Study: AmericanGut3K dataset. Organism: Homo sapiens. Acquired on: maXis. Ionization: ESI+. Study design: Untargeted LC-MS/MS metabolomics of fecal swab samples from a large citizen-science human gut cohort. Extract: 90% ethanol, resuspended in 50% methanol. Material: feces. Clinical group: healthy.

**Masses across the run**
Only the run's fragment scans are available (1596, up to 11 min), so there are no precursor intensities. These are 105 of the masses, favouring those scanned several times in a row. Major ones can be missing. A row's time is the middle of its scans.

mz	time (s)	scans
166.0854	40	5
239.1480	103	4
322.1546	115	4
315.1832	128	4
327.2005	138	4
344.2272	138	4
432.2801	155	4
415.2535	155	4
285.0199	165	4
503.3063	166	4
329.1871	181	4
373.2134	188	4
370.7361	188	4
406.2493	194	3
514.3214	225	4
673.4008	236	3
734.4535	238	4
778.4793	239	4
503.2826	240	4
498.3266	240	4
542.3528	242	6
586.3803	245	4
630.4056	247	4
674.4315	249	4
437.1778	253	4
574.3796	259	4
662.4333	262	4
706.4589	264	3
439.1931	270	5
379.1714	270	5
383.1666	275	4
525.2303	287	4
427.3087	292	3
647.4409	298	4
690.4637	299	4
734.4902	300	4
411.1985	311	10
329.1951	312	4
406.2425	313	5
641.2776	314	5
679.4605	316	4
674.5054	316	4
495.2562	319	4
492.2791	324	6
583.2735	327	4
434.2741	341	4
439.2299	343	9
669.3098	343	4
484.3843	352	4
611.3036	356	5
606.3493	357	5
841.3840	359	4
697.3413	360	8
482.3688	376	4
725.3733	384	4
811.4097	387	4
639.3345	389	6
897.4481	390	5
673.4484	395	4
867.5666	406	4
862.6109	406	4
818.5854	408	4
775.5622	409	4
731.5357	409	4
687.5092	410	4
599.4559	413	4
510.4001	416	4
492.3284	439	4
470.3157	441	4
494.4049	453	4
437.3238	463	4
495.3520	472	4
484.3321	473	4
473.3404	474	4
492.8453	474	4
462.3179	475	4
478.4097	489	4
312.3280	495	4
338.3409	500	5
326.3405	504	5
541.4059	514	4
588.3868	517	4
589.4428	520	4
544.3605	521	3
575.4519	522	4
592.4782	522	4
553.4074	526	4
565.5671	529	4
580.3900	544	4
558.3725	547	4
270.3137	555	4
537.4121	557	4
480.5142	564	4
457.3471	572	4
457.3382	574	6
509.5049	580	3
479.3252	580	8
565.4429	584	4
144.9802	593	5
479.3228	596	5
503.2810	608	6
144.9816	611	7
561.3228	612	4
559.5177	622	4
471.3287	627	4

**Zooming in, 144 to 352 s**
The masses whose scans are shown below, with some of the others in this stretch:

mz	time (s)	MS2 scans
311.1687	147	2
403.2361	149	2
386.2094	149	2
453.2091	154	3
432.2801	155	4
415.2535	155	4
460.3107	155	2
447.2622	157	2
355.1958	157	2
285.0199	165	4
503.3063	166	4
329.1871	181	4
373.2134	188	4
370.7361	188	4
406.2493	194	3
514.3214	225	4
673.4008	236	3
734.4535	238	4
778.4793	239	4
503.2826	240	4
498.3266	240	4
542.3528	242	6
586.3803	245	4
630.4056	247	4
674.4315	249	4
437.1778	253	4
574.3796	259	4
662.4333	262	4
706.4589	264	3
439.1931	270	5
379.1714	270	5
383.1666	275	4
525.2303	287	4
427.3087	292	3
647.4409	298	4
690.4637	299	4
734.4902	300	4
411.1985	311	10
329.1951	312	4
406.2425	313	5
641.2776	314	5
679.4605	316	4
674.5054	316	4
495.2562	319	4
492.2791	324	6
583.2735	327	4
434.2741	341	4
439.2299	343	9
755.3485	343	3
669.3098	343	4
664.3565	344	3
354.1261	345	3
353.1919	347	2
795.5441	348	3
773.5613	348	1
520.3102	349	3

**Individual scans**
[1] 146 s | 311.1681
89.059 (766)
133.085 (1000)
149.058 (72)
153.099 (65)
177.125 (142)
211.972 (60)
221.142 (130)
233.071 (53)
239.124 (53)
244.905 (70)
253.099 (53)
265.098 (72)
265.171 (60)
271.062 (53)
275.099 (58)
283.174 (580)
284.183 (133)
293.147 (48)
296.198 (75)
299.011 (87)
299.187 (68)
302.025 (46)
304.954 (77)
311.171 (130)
Neutral losses: CO to 283.174. Ion C13H27O8+, likely [M+H]+ of C13H26O8; structure open. A better scan would help confirm this. Confidence 0.73.
Possible structures for C13H26O8 [M+H]+ (probability):
  0.49 O=COCCOCCOCCOCCOCCOCCO
  0.51 none of these

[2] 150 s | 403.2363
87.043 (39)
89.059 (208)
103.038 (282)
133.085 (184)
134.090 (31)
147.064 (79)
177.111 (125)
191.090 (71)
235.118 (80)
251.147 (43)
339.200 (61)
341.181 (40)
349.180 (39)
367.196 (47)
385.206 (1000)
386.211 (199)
Likely magnesium adduct ion: MgC14H36N4O6Na+. Confidence 0.73.

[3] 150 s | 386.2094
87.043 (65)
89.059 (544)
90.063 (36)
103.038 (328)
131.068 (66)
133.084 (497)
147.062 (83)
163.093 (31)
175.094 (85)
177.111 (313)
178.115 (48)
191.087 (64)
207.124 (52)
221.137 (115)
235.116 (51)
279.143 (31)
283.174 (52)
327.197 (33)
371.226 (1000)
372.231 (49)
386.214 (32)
Likely magnesium adduct ion: MgC13H34N2O9+. Confidence 0.74.

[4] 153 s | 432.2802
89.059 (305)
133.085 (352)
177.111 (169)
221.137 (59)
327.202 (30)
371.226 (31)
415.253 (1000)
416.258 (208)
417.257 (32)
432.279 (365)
Neutral losses: NH3 to 415.253. Fragments: 415.253 C18H39O10+, 133.085 C6H13O3+, 89.059 C4H9O2+. [M+NH4]+ of C18H38O10, probably Nonaethylene glycol, OCCOCCOCCOCCOCCOCCOCCOCCOCCO. Confidence 0.87. Class: Organooxygen compounds.
Possible structures for C18H38O10 [M+NH4]+ (probability):
  0.87 Nonaethylene glycol, OCCOCCOCCOCCOCCOCCOCCOCCOCCO
  0.13 none of these

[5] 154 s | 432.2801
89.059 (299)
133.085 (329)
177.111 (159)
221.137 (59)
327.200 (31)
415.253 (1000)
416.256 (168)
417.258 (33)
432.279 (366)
Neutral losses: NH3 to 415.253. Fragments: 415.253 C18H39O10+, 133.085 C6H13O3+. [M+NH4]+ of C18H38O10, probably Nonaethylene glycol, OCCOCCOCCOCCOCCOCCOCCOCCOCCO. Confidence 0.87. Class: Organooxygen compounds.
Possible structures for C18H38O10 [M+NH4]+ (probability):
  0.87 Nonaethylene glycol, OCCOCCOCCOCCOCCOCCOCCOCCOCCO
  0.13 none of these

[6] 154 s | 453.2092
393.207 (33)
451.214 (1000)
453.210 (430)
Appears at about the same time as scan 4, and the two masses fit one molecule, C18H38O10, as [M+NH4]+ there and [M+K]+ here. The ion is then C18H38KO10+.

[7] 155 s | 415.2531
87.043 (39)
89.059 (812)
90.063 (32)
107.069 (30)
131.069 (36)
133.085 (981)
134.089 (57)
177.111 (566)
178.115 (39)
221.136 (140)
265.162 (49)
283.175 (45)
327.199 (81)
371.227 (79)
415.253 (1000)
Elutes with scan 4, and together they fit one molecule, C18H38O10, as [M+NH4]+ there and [M+H]+ here. Fragment formulas: 133.085 C6H13O3+, 89.059 C4H9O2+. [M+H]+, C18H38O10, OCCOCCOCCOCCOCCOCCOCCOCCOCCO, Nonaethylene glycol [level 2] No standard was run, so an isomer is possible. (Organic oxygen compounds > Organooxygen compounds)

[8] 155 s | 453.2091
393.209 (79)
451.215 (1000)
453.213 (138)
Appears at about the same time as scan 4, and the two masses fit one molecule, C18H38O10, as [M+NH4]+ there and [M+K]+ here. That would make the ion C18H38KO10+.

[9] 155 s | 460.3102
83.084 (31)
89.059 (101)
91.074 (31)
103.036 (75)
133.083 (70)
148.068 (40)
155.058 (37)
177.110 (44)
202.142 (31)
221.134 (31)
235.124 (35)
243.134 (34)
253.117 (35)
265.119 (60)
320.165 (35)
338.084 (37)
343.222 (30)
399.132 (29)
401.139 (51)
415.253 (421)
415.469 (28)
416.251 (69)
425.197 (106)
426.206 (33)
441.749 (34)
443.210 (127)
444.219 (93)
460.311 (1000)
Neutral losses: C2H7N to 415.253. Tentative composition C20H46NO10+. A better scan would help confirm this.

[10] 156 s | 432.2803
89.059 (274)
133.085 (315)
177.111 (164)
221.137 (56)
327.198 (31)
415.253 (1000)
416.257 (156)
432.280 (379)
Neutral losses: NH3 to 415.253. Fragments: 415.253 C18H39O10+, 221.137 C10H21O5+, 133.085 C6H13O3+, 89.059 C4H9O2+. [M+NH4]+ of C18H38O10, probably Nonaethylene glycol, OCCOCCOCCOCCOCCOCCOCCOCCOCCO. Confidence 0.87. Class: Organooxygen compounds.
Possible structures for C18H38O10 [M+NH4]+ (probability):
  0.87 Nonaethylene glycol, OCCOCCOCCOCCOCCOCCOCCOCCOCCO
  0.13 none of these

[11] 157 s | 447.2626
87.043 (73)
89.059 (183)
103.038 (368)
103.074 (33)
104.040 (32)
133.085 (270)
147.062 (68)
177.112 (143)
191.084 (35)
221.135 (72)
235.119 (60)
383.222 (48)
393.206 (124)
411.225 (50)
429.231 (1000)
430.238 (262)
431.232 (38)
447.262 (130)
Fragments with one fitting formula: 103.038 C4H7O3+, 89.059 C4H9O2+. Often a marker: 89.059 (polyethylene glycol unit); isomers are possible. Ranked ion formulas (unconfirmed): C20H39N4O5S+, score 0.39.

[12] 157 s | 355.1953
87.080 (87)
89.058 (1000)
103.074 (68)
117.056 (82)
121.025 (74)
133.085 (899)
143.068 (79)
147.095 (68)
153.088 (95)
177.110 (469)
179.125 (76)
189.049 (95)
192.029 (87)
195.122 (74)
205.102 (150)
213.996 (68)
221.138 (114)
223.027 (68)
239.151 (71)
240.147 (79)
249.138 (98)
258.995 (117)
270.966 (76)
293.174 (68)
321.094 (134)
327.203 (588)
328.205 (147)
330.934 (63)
Tentative composition C15H31O9+. A better scan would help confirm this. Some main peaks are unassigned, so the spectrum may be mixed.

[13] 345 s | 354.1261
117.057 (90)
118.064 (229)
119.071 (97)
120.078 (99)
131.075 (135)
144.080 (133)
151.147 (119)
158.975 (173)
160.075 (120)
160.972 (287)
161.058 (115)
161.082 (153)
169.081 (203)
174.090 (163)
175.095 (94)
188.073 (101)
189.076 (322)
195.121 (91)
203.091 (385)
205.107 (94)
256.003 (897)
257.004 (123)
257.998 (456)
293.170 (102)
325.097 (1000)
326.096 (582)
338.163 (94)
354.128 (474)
Fragments with one fitting formula: 144.080 C10H10N+, 119.071 C5H11O3+, 118.064 C8H8N+.

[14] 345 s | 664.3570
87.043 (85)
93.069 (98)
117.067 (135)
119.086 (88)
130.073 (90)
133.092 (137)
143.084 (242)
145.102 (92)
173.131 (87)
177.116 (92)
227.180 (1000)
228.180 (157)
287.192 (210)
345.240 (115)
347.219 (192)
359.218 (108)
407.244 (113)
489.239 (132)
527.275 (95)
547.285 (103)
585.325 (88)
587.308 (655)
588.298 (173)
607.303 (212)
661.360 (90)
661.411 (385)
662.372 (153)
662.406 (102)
Tentative composition C31H54NO14+. This ion alone may not settle the call. Confidence 0.73.

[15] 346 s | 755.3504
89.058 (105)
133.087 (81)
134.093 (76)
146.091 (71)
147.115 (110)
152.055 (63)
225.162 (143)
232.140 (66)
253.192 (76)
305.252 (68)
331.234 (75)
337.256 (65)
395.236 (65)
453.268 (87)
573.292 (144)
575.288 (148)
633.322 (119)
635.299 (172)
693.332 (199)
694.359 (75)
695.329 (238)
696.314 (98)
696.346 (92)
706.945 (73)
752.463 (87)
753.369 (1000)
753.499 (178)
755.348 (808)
Neutral losses: C2H4O2 to 695.329, C6H12O6 to 575.288. Tentative composition C35H56NaO16+. This ion alone may not settle the call.

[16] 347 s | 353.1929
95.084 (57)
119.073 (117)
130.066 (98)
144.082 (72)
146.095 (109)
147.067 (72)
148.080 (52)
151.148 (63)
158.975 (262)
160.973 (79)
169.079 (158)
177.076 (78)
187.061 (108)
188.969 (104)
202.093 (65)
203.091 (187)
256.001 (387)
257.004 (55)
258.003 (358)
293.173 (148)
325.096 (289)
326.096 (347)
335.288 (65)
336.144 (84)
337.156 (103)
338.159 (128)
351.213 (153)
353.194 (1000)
Neutral losses: C2H4O2 to 293.173. Tentative composition C17H30NaO6+. A better scan would help confirm this. Some main peaks are unassigned, so the spectrum may be mixed.

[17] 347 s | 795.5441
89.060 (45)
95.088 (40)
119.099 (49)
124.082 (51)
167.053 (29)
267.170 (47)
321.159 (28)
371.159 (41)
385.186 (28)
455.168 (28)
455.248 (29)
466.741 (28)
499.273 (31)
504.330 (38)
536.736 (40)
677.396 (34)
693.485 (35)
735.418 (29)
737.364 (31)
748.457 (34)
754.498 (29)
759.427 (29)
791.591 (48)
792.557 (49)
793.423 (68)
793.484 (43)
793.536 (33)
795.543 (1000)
Tentative composition C39H80NaO14+. This ion alone may not settle the call.

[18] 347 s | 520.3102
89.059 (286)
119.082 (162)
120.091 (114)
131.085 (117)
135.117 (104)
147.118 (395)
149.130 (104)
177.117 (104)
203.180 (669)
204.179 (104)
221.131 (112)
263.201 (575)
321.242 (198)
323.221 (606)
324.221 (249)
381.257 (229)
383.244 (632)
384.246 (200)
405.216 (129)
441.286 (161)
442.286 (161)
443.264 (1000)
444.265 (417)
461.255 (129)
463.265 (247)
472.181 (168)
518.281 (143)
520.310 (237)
Ion formula C25H46NO10+; adduct and structure open. A better scan would help confirm this. Confidence 0.92.

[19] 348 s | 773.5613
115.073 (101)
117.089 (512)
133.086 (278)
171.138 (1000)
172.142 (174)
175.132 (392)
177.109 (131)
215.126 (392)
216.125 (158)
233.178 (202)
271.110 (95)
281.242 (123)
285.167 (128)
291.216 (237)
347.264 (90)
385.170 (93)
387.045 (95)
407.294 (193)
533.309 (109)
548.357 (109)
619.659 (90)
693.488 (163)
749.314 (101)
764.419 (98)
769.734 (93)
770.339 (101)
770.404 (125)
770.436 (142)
Tentatively CC(O)COC(C)COC(C)COC(C)COC(C)COC(C)COC(C)COC(C)COC(C)COC(C)COC(C)COC(C)COC(C)CO (C39H80O14, [M+H]+). A better scan would help confirm this. Confidence 0.66.
Possible structures for C39H80O14 [M+H]+ (probability):
  0.66 CC(O)COC(C)COC(C)COC(C)COC(C)COC(C)COC(C)COC(C)COC(C)COC(C)COC(C)COC(C)COC(C)CO
  0.34 none of these

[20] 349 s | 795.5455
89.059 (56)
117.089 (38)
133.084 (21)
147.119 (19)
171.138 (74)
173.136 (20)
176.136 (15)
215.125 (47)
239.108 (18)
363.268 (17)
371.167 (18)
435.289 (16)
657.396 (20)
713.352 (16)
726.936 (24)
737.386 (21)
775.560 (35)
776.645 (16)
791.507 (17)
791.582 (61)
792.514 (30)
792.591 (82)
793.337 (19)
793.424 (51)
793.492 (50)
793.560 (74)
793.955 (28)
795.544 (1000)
Appears at about the same time as scan 19, and together they fit one molecule, C39H80O14, as [M+H]+ there and [M+Na]+ here. So this ion is probably C39H80NaO14+.

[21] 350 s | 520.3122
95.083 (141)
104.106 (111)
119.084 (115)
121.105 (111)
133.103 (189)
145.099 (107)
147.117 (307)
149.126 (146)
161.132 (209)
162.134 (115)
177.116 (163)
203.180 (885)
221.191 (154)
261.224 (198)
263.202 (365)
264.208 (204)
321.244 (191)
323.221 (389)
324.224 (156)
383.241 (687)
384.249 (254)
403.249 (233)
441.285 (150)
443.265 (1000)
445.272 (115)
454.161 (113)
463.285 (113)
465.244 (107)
Ion formula C25H46NO10+; adduct and structure open. A better scan would help confirm this. Confidence 0.92.

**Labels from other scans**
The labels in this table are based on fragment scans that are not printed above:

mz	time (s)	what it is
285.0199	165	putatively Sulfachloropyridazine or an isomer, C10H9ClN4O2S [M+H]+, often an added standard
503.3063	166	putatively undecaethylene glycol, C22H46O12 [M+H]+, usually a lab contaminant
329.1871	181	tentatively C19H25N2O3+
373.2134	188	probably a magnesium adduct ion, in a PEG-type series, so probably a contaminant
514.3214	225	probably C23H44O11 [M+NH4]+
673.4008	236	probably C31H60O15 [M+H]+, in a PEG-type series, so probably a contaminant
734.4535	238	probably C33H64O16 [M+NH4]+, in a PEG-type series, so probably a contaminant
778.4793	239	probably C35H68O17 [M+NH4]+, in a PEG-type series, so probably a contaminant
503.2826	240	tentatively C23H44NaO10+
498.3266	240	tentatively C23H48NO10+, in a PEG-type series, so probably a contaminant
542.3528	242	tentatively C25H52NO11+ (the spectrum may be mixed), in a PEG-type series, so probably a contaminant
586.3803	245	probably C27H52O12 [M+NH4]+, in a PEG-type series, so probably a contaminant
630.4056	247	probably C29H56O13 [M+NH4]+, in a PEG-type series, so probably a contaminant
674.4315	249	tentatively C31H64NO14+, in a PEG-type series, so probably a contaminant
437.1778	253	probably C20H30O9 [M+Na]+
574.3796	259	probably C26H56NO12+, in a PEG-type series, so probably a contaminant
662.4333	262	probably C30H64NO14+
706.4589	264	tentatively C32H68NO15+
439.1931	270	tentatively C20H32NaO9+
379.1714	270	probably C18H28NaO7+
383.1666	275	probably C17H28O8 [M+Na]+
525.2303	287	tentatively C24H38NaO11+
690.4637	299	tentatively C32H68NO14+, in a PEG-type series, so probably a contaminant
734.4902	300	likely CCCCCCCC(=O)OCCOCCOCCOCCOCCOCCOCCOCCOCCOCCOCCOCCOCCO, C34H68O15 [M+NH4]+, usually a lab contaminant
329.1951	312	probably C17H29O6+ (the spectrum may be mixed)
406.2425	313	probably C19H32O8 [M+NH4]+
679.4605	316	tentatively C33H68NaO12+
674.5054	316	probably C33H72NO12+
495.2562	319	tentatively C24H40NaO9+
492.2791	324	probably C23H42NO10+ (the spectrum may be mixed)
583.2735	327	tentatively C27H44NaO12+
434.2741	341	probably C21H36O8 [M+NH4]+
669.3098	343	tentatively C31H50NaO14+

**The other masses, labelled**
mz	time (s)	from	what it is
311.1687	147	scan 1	probably C13H26O8 [M+H]+
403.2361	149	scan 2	probably a magnesium adduct ion
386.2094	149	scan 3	probably a magnesium adduct ion
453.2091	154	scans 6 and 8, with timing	probably [M+K]+ of the molecule that gives 415.2535 (putatively Nonaethylene glycol), usually a lab contaminant
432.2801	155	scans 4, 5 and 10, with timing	probably [M+NH4]+ of the molecule that gives 415.2535 (putatively Nonaethylene glycol), usually a lab contaminant
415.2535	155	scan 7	putatively Nonaethylene glycol, C18H38O10 [M+H]+, usually a lab contaminant
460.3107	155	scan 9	tentatively C20H46NO10+
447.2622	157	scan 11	unlabelled
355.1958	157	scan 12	tentatively C15H31O9+ (the spectrum may be mixed)
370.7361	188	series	probably a PEG-type polymer or detergent, one of a series with steps of C2H4O
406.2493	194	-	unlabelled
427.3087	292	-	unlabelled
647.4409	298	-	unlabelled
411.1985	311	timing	probably [M+Na]+ of the molecule that gives 406.2425 (C19H32O8)
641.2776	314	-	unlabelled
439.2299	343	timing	probably [M+Na]+ of the molecule that gives 434.2741 (C21H36O8)
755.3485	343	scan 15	tentatively C35H56NaO16+
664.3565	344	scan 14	tentatively C31H54NO14+
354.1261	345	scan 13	unlabelled
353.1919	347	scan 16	tentatively C17H30NaO6+ (the spectrum may be mixed)
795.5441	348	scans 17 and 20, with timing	probably [M+Na]+ of the molecule that gives 773.5613 (C39H80O14), usually a lab contaminant
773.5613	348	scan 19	tentatively CC(O)COC(C)COC(C)COC(C)COC(C)COC(C)COC(C)COC(C)COC(C)COC(C)COC(C)COC(C)COC(C)CO, C39H80O14 [M+H]+, usually a lab contaminant
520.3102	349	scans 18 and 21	probably C25H46NO10+

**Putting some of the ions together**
- At 155 s, 3 masses probably come from one molecule, putatively Nonaethylene glycol (C18H38O10), usually a lab contaminant: 415.2535 [M+H]+, 432.2801 [M+NH4]+ and 453.2091 [M+K]+.
- At 313 s, 2 masses probably come from one molecule, C19H32O8: 406.2425 [M+NH4]+ and 411.1985 [M+Na]+.
- At 341 s, 2 masses probably come from one molecule, C21H36O8: 434.2741 [M+NH4]+ and 439.2299 [M+Na]+.
- At 348 s, 2 masses probably come from one molecule, tentatively CC(O)COC(C)COC(C)COC(C)COC(C)COC(C)COC(C)COC(C)COC(C)COC(C)COC(C)COC(C)COC(C)CO (C39H80O14), usually a lab contaminant: 773.5613 [M+H]+ and 795.5441 [M+Na]+.